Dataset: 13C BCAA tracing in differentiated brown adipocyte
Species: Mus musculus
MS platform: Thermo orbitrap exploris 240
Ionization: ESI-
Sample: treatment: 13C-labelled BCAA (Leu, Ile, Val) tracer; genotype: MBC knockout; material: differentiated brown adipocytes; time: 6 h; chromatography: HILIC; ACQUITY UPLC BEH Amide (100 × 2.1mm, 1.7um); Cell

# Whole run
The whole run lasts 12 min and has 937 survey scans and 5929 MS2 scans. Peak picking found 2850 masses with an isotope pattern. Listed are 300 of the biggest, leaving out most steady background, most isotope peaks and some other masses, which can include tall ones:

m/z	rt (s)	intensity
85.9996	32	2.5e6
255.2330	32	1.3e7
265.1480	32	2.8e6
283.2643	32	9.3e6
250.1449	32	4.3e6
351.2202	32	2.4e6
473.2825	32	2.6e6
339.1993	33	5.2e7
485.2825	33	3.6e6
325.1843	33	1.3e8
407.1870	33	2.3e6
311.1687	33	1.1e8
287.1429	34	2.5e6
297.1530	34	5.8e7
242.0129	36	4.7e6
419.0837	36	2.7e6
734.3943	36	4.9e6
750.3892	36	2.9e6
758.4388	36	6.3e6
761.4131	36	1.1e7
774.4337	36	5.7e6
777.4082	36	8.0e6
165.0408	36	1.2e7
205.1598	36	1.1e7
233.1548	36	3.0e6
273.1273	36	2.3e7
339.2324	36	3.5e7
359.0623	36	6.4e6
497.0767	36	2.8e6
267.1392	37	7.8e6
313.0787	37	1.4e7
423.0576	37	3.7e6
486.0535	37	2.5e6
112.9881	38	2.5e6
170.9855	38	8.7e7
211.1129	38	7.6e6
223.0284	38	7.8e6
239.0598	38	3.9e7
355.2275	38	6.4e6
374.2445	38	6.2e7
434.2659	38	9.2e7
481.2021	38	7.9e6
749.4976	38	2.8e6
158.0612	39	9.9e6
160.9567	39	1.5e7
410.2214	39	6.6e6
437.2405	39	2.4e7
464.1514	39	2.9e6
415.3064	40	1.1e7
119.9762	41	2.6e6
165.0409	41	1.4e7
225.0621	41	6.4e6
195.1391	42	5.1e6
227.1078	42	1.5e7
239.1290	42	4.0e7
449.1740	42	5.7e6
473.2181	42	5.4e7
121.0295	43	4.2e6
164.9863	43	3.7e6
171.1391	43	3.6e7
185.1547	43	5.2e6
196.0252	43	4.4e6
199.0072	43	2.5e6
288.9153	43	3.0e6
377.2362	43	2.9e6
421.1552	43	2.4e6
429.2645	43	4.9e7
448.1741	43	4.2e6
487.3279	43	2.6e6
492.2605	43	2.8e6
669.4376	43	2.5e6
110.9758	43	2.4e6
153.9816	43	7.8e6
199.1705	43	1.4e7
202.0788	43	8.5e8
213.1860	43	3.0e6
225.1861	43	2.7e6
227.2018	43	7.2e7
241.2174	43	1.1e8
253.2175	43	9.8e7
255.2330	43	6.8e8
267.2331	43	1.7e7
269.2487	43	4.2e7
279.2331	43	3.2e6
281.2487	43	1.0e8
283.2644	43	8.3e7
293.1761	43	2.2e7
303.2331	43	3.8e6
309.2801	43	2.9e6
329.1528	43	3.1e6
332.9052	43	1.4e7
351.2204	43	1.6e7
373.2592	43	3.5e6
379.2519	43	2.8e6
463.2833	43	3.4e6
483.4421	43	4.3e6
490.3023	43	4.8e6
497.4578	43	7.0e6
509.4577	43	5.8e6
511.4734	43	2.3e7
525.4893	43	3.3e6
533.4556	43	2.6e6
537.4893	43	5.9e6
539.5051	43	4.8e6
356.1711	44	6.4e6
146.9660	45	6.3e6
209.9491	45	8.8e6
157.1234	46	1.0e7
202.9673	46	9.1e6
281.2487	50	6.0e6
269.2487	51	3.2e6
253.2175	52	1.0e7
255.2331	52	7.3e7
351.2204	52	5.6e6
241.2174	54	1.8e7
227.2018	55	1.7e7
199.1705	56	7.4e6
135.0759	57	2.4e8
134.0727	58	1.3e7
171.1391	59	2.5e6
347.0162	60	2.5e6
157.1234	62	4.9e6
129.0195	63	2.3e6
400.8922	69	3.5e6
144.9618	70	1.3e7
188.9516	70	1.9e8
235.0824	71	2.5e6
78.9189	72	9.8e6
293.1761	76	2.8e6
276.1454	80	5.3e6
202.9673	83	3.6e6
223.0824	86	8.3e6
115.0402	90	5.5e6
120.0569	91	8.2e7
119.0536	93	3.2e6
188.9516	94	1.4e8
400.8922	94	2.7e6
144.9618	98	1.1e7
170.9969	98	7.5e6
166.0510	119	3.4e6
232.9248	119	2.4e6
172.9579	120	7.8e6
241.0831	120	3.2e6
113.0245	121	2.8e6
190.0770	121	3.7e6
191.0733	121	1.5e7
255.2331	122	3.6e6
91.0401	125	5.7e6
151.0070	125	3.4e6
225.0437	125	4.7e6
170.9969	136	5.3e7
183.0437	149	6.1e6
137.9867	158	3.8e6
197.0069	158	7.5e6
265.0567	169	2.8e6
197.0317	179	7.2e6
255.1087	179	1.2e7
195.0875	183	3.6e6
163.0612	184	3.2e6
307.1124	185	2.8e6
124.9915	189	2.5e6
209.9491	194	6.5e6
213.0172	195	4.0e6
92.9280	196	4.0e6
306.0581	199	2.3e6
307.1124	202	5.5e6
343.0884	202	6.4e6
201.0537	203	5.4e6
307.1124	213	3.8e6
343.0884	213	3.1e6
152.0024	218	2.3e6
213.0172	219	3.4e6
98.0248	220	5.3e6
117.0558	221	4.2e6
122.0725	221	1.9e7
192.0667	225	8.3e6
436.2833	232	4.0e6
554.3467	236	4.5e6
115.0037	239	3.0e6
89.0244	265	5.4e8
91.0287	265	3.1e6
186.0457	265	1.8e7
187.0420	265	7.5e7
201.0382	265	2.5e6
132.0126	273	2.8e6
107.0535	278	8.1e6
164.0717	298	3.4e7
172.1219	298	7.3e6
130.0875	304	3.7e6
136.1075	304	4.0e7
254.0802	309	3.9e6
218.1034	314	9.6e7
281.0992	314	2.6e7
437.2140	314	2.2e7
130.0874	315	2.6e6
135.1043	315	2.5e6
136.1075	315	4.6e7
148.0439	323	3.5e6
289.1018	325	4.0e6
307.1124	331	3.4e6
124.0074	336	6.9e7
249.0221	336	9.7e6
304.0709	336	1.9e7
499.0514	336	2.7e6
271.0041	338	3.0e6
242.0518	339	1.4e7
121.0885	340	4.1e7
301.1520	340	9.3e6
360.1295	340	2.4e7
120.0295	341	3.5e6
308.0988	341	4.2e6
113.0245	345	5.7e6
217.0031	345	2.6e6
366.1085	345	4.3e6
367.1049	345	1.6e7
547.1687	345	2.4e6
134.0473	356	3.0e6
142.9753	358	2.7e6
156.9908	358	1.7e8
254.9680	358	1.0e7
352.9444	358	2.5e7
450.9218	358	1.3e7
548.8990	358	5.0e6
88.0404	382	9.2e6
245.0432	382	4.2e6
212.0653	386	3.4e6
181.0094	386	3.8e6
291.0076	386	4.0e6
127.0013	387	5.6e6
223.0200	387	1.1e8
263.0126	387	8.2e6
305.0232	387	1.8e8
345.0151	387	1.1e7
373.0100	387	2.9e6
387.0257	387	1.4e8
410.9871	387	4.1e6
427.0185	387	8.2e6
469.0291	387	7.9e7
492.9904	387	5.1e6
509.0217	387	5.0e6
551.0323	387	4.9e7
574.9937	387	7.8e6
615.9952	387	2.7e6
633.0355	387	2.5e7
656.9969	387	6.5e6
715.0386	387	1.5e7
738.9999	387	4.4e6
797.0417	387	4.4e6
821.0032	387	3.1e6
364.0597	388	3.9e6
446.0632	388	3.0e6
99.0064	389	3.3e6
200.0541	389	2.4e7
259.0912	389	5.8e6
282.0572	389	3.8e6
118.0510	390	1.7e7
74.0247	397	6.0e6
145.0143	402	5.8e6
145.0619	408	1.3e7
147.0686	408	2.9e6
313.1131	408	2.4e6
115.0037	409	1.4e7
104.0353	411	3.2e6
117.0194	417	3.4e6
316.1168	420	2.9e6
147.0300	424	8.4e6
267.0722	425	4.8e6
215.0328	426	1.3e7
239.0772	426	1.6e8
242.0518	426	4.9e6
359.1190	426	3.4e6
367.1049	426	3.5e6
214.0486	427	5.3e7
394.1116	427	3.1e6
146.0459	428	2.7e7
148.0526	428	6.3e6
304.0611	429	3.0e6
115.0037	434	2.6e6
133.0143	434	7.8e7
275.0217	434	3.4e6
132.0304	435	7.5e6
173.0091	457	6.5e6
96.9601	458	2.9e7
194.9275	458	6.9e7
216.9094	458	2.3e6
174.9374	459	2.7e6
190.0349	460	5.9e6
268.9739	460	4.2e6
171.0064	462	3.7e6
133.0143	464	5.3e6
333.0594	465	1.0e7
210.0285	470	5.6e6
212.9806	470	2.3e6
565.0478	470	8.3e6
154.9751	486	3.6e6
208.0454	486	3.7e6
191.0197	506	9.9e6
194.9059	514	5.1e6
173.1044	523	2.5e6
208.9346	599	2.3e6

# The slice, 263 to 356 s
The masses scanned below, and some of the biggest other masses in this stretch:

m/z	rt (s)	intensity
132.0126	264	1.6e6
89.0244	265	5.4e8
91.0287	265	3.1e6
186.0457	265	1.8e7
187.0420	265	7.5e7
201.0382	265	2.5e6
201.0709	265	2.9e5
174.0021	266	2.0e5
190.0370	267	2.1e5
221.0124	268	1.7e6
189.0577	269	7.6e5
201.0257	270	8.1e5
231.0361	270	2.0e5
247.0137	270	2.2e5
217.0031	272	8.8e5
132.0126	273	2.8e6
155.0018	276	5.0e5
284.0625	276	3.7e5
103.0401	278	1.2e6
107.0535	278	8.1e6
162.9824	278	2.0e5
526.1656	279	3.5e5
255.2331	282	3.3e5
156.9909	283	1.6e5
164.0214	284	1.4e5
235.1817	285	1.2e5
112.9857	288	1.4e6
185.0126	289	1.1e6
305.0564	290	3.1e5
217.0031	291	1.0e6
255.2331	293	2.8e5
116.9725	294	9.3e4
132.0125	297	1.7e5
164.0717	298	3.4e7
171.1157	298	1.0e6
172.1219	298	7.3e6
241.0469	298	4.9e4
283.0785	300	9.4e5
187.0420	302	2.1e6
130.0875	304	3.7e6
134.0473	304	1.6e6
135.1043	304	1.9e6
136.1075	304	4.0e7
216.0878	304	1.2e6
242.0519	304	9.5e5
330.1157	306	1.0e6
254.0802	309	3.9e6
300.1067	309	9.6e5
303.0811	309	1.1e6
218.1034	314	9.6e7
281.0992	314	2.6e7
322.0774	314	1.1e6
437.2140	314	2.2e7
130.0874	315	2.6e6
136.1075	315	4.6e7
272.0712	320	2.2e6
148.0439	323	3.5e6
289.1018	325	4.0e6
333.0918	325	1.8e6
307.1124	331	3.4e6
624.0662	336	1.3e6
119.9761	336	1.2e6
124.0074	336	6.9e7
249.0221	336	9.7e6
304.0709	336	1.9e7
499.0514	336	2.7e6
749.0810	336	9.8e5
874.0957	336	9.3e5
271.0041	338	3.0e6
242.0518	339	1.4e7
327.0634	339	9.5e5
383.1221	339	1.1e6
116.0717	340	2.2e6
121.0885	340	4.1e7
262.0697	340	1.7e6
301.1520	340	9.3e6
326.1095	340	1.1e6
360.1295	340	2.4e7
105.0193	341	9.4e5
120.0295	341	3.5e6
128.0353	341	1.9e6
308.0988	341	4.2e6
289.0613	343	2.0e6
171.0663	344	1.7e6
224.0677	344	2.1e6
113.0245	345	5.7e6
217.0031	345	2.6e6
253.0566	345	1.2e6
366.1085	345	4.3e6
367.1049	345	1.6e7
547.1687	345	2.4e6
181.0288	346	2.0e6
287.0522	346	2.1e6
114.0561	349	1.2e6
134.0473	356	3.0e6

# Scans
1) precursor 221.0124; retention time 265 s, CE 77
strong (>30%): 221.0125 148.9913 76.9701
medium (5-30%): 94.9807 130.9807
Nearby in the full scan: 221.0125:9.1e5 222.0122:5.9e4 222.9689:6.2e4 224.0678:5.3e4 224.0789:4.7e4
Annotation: Tentative formulas, best first: C7H9O6S-, score 0.84. Top candidate: [M-H]- of C7H10O6S. Under C7H9O6S-: assigned product ions: 148.9913 C4H5O4S-, 130.9807 C4H3O3S-, 94.9807 CH3O3S-, 76.9701 CHO2S-.

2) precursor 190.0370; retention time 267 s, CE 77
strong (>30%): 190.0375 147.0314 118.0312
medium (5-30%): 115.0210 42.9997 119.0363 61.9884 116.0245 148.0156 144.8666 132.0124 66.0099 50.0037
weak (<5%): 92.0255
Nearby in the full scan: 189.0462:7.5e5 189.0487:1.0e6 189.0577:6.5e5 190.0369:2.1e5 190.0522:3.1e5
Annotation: The ion is C7H4N5O2-. The spectrum may be mixed.

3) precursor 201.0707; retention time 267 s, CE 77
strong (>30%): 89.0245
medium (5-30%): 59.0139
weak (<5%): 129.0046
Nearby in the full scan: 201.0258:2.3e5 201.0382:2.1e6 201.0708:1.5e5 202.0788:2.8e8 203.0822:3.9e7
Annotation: Low-mass fragments fit 59.0139 C2H3O2-. The spectrum may be mixed.

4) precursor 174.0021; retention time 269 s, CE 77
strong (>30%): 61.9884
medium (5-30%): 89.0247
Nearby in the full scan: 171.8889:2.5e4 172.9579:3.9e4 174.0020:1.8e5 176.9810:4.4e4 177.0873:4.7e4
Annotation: Likely inorganic or metal-containing ion. A better scan would help confirm this. (p = 0.78)

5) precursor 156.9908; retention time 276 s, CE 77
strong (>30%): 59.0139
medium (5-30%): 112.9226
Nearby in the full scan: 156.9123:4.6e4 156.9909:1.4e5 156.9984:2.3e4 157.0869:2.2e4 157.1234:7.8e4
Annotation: Mass differences fit H3PO4 to 59.0139. Low-mass fragments fit 59.0139 C2H3O2-. The spectrum may be mixed.

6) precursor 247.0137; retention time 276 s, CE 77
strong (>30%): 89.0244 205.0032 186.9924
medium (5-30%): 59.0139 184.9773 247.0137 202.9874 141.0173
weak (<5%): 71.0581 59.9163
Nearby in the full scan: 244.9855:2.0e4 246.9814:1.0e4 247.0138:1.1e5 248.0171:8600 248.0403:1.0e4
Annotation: Mass differences fit C2H2O to 205.0032, C2H4O2 to 186.9924. Low-mass fragments fit 89.0244 C3H5O3-, 59.0139 C2H3O2-.

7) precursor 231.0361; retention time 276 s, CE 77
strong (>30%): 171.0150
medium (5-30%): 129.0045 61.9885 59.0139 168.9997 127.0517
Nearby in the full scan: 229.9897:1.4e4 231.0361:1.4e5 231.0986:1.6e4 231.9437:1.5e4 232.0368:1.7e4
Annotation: Mass differences fit C2H4O2 to 171.0150.

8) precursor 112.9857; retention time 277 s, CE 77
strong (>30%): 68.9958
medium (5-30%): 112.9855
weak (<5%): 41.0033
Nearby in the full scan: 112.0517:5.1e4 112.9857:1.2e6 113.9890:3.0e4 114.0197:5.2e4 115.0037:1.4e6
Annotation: [M-H]- of C2HF3O2, probably Trifluoroacetic acid, O=C(O)C(F)(F)F. (p = 0.82). Class: Carboxylic acids and derivatives.
Possible structures for C2HF3O2 [M-H]- (probability): Trifluoroacetic acid, O=C(O)C(F)(F)F, p=0.82 | other, p=0.18
Peak assignments: 112.9855 C2F3O2- precursor | 68.9958 CF3- (loss of CO2)

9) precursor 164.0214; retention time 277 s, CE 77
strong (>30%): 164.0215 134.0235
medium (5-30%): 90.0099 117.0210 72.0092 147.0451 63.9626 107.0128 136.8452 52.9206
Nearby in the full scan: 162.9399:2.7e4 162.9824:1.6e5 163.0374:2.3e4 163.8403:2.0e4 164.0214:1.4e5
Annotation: The ion is C5H2N5O2-.

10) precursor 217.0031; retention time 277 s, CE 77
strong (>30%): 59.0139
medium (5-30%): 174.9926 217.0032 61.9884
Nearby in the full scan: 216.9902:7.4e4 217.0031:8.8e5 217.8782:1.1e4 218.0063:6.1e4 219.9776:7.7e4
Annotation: Mass differences fit C2H2O to 174.9926. Low-mass fragments fit 59.0139 C2H3O2-. Tentative formulas, best first: C4H11O6P2-, score 0.10.

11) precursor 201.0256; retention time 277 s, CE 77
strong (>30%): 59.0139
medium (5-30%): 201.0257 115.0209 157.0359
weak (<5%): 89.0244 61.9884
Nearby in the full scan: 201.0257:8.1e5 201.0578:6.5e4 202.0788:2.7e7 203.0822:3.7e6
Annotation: Tentative formulas, best first: C5H13O4S2-, score 0.13.

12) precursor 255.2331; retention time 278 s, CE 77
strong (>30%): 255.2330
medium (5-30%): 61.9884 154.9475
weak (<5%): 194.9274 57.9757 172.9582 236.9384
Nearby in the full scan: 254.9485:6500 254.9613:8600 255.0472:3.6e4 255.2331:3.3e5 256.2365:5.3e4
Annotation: The ion is C16H31O2-.

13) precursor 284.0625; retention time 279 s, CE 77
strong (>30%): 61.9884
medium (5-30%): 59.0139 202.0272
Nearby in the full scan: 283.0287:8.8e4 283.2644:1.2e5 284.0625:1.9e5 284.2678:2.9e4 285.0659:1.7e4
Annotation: Tentative composition C8H14NO10-. (p = 0.60).
Peak assignments: 59.0139 C2H3O2-

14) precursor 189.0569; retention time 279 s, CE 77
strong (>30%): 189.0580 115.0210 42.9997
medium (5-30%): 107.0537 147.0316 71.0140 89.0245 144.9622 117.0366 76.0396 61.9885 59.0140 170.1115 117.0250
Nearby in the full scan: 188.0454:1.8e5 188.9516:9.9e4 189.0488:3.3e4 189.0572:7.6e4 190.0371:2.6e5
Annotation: Mass differences fit C6H10O4 to 42.9997. Low-mass fragments fit 71.0140 C3H3O2-. The spectrum may be mixed.

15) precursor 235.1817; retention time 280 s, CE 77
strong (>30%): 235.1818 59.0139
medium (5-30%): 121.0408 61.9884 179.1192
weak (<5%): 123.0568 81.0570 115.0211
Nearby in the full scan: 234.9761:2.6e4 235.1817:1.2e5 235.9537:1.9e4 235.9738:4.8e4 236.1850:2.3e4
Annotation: Mass differences fit C4H8 to 179.1192. Low-mass fragments fit 123.0568 C6H7N2O-.

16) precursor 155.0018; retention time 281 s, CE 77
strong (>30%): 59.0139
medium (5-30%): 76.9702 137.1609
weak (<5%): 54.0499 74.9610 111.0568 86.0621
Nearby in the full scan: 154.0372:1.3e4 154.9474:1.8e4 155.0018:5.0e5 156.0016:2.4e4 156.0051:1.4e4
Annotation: Tentative composition C3H7O5S-. A better scan would help confirm this. (p = 0.82).
Peak assignments: 76.9702 CHO2S- (loss of C2H6O3) | 59.0139 C2H3O2- (loss of CH4O3S)

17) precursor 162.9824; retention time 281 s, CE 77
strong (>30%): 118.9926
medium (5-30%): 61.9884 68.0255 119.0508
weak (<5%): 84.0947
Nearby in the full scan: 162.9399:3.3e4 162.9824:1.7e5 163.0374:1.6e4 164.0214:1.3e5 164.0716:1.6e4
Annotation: Tentative composition C3F5O2-. (p = 0.87).
Peak assignments: 118.9926 C2F5- (loss of CO2)

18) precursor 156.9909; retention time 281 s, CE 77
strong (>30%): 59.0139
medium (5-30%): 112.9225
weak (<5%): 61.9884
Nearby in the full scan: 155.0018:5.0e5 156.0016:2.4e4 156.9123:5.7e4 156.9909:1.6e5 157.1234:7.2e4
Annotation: Mass differences fit H3PO4 to 59.0139. Low-mass fragments fit 59.0139 C2H3O2-. The spectrum may be mixed.

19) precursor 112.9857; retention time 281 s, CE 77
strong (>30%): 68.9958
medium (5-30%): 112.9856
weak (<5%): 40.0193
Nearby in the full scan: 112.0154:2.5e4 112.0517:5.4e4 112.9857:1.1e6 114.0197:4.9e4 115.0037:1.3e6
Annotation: [M-H]- of C2HF3O2, probably Trifluoroacetic acid, O=C(O)C(F)(F)F. (p = 0.82). Class: Carboxylic acids and derivatives.
Possible structures for C2HF3O2 [M-H]- (probability): Trifluoroacetic acid, O=C(O)C(F)(F)F, p=0.82 | other, p=0.18
Peak assignments: 112.9856 C2F3O2- precursor | 68.9958 CF3- (loss of CO2)

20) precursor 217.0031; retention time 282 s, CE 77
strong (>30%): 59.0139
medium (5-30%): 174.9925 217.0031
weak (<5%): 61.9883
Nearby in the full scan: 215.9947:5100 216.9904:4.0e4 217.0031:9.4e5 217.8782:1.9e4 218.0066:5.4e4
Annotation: Mass differences fit C2H2O to 174.9925. Low-mass fragments fit 59.0139 C2H3O2-.

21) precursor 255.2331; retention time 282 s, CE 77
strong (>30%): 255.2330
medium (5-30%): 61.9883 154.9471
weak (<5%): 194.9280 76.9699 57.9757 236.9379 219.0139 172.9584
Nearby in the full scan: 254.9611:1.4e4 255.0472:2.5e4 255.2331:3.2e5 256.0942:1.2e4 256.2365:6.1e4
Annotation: The ion is C16H31O2-.

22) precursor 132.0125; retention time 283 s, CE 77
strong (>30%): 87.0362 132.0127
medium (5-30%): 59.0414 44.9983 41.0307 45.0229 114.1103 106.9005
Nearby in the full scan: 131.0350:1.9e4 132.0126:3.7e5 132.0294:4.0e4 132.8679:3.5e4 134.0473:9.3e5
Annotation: The ion is C4H6NO2S-. A better scan would help confirm this. Some main peaks are unassigned, so the spectrum may be mixed.

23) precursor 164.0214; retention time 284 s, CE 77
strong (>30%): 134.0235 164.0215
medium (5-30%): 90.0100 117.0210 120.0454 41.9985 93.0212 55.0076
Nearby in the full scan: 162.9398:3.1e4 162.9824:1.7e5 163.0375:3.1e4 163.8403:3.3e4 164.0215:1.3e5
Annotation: The ion is C5H2N5O2-.

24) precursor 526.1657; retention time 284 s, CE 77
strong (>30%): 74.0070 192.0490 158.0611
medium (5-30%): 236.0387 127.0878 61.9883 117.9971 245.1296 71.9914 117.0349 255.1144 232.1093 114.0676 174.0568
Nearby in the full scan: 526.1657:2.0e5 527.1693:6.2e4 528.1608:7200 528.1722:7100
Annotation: Tentative composition C26H28N3O7S-. (p = 0.76).
Peak assignments: 255.1144 C15H15N2O2- | 245.1296 C14H17N2O2- | 236.0387 C11H10NO3S- | 232.1093 C12H14N3O2- | 192.0490 C10H10NOS- | 174.0568 C10H8NO2- | 158.0611 C10H8NO- | 127.0878 C6H11N2O- | 117.9971 C3H4NO2S- | 117.0349 C8H5O- | 114.0676 C4H8N3O- | 74.0070 C2H4NS- | 71.9914 C2H2NS-

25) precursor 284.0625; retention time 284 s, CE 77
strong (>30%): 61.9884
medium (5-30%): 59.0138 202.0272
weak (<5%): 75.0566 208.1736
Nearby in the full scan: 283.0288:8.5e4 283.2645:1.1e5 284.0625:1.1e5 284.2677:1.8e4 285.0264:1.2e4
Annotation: Tentative composition C8H14NO10-. (p = 0.60).
Peak assignments: 59.0138 C2H3O2-

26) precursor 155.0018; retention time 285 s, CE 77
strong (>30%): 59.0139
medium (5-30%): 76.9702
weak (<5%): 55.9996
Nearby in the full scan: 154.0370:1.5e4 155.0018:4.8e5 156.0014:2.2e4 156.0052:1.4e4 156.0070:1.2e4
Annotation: Tentative composition C3H7O5S-. A better scan would help confirm this. (p = 0.82).
Peak assignments: 76.9702 CHO2S- (loss of C2H6O3) | 59.0139 C2H3O2- (loss of CH4O3S)

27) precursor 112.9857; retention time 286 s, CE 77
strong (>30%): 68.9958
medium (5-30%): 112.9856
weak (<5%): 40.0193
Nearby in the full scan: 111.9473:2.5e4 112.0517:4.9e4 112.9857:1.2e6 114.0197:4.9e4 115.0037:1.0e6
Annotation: [M-H]- of C2HF3O2, probably Trifluoroacetic acid, O=C(O)C(F)(F)F. (p = 0.82). Class: Carboxylic acids and derivatives.
Possible structures for C2HF3O2 [M-H]- (probability): Trifluoroacetic acid, O=C(O)C(F)(F)F, p=0.82 | other, p=0.18
Peak assignments: 112.9856 C2F3O2- precursor | 68.9958 CF3- (loss of CO2)

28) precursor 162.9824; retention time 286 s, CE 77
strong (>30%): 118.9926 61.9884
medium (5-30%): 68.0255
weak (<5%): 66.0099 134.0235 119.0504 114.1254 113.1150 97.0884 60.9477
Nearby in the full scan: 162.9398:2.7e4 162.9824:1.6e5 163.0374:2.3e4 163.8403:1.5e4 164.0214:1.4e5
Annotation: Tentative composition C3F5O2-. (p = 0.87).
Peak assignments: 118.9926 C2F5- (loss of CO2)

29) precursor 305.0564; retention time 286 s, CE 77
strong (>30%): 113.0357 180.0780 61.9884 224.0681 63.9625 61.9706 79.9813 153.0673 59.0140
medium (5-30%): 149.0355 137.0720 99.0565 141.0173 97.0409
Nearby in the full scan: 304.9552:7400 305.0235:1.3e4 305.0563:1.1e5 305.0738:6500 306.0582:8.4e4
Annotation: Low-mass fragments fit 153.0673 C7H9N2O2-, 137.0720 C7H9N2O-, 113.0357 C4H5N2O2-, 99.0565 C4H7N2O-, 97.0409 C4H5N2O-, 59.0140 C2H3O2-.

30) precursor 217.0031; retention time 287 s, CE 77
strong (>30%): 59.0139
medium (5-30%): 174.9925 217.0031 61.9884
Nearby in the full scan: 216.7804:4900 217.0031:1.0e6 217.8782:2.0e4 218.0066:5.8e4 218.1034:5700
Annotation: Mass differences fit C2H2O to 174.9925. Low-mass fragments fit 59.0139 C2H3O2-. Tentative formulas, best first: C4H11O6P2-, score 0.09.

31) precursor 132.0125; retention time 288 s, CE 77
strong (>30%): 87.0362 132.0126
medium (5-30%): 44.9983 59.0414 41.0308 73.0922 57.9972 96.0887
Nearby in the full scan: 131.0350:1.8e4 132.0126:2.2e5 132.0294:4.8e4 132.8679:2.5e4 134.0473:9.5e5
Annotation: The ion is C4H6NO2S-. A better scan would help confirm this. Some main peaks are unassigned, so the spectrum may be mixed.

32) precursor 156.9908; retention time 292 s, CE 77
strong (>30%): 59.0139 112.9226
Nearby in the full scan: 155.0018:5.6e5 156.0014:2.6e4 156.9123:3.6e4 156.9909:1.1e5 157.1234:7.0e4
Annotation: Mass differences fit H3PO4 to 59.0139. Low-mass fragments fit 59.0139 C2H3O2-. The spectrum may be mixed.

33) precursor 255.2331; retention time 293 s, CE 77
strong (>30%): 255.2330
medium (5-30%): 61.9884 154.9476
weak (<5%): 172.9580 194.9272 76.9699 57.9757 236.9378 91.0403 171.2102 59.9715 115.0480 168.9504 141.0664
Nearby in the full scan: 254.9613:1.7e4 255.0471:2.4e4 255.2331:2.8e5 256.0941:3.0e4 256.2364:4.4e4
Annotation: The ion is C16H31O2-.

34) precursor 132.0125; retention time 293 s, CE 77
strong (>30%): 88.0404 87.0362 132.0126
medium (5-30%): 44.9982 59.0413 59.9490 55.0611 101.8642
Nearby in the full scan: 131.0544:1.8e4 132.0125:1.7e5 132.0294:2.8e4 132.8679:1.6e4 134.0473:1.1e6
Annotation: The ion is C4H6NO2S-. A better scan would help confirm this. (p = 0.92).
Peak assignments: 132.0126 C4H6NO2S- precursor | 88.0404 C3H6NO2- (loss of CS) | 44.9982 CHO2- (loss of C3H5NS)

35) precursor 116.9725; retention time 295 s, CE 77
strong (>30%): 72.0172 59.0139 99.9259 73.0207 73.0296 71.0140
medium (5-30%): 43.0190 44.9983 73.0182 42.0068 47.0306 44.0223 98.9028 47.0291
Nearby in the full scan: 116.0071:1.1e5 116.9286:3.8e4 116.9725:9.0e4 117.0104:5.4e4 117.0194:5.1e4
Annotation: No annotation. The spectrum may be mixed.

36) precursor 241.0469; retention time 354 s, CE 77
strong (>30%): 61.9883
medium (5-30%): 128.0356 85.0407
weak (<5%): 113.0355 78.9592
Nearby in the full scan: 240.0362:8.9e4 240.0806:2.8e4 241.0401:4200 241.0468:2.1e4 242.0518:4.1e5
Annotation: Low-mass fragments fit 128.0356 C5H6NO3-, 85.0407 C3H5N2O-. The spectrum may be mixed.

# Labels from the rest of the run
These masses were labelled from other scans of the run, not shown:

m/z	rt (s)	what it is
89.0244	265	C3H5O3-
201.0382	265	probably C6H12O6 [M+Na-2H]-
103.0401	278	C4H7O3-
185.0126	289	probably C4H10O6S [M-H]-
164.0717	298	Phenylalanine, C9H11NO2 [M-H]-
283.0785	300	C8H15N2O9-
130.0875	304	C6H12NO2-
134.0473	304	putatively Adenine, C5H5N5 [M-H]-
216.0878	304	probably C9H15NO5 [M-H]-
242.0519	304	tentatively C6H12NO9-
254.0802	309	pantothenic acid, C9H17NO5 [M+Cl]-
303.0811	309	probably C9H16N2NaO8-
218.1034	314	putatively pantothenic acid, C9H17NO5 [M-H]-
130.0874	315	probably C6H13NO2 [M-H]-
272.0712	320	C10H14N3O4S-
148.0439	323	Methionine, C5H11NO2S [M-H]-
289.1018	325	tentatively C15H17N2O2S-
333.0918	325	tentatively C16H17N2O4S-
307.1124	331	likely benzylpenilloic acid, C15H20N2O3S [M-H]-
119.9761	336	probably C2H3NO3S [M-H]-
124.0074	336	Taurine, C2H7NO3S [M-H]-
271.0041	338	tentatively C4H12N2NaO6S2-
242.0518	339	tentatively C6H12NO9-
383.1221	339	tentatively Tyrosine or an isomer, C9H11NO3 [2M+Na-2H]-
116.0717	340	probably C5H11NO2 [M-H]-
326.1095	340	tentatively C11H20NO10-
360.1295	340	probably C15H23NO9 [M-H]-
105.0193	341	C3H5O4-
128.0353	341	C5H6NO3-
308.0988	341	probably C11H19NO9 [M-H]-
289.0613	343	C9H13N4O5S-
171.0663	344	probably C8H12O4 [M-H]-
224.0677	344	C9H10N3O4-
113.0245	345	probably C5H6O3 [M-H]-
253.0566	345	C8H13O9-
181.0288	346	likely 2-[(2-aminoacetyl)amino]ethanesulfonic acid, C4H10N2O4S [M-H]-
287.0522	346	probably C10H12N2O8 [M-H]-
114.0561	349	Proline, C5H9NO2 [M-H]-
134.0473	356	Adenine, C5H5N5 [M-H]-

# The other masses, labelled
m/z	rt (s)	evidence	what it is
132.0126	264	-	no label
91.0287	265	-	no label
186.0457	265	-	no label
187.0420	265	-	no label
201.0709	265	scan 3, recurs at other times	no label (perhaps background, or a peak's tail)
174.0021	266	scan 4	probably an inorganic or metal-containing ion
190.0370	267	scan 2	probably C7H4N5O2- (the spectrum may be mixed)
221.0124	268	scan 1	no label
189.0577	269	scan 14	no label
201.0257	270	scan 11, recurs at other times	no label (perhaps background, or a peak's tail)
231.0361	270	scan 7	no label
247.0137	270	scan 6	no label
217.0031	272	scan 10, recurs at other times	no label (perhaps background, or a peak's tail)
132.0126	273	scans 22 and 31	probably C4H6NO2S- (the spectrum may be mixed)
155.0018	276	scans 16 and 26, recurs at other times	tentatively C3H7O5S- (perhaps background, or a peak's tail)
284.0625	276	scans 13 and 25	tentatively C8H14NO10-
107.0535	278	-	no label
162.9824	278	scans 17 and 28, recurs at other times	tentatively C3F5O2- (perhaps background, or a peak's tail)
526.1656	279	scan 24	tentatively C26H28N3O7S-
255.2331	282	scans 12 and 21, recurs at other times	probably C16H31O2- (perhaps background, or a peak's tail)
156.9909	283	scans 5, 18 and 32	no label
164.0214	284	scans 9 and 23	probably C5H2N5O2-
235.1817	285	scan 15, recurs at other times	no label (perhaps background, or a peak's tail)
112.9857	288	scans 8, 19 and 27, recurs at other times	likely Trifluoroacetic acid, C2HF3O2 [M-H]-, usually a lab contaminant (perhaps background, or a peak's tail)
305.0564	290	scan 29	no label
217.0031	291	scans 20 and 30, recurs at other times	no label (perhaps background, or a peak's tail)
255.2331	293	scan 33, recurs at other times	probably C16H31O2- (perhaps background, or a peak's tail)
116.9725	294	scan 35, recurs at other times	no label (perhaps background, or a peak's tail)
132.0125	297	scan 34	probably C4H6NO2S-
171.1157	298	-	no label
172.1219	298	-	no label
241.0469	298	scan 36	no label
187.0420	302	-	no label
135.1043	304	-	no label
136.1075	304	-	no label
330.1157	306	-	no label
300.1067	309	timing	probably [M-H+CH3COONa]- of the molecule that gives 254.0802 (pantothenic acid)
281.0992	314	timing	probably [M+NO3]- of the molecule that gives 218.1034 (putatively pantothenic acid)
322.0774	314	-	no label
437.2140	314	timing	probably [2M-H]- of the molecule that gives 218.1034 (putatively pantothenic acid)
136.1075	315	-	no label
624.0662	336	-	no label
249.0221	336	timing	probably [2M-H]- of the molecule that gives 124.0074 (Taurine)
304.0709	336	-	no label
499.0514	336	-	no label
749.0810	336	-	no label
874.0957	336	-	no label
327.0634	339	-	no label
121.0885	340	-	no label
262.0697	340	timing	probably [M-H+CH3COONa]- of the molecule that gives 383.1221 (tentatively Tyrosine or an isomer)
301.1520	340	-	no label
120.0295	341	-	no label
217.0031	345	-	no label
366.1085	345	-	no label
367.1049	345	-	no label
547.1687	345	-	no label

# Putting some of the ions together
- At 309 s, 2 masses probably come from one molecule, pantothenic acid (C9H17NO5): 254.0802 [M+Cl]- and 300.1067 [M-H+CH3COONa]-.
- At 314 s, 3 masses probably come from one molecule, putatively pantothenic acid (C9H17NO5): 218.1034 [M-H]-, 281.0992 [M+NO3]- and 437.2140 [2M-H]-.
- At 336 s, 2 masses probably come from one molecule, Taurine (C2H7NO3S): 124.0074 [M-H]- and 249.0221 [2M-H]-.
- At 339 s, 2 masses probably come from one molecule, tentatively Tyrosine or an isomer (C9H11NO3): 383.1221 [2M+Na-2H]- and 262.0697 [M-H+CH3COONa]-.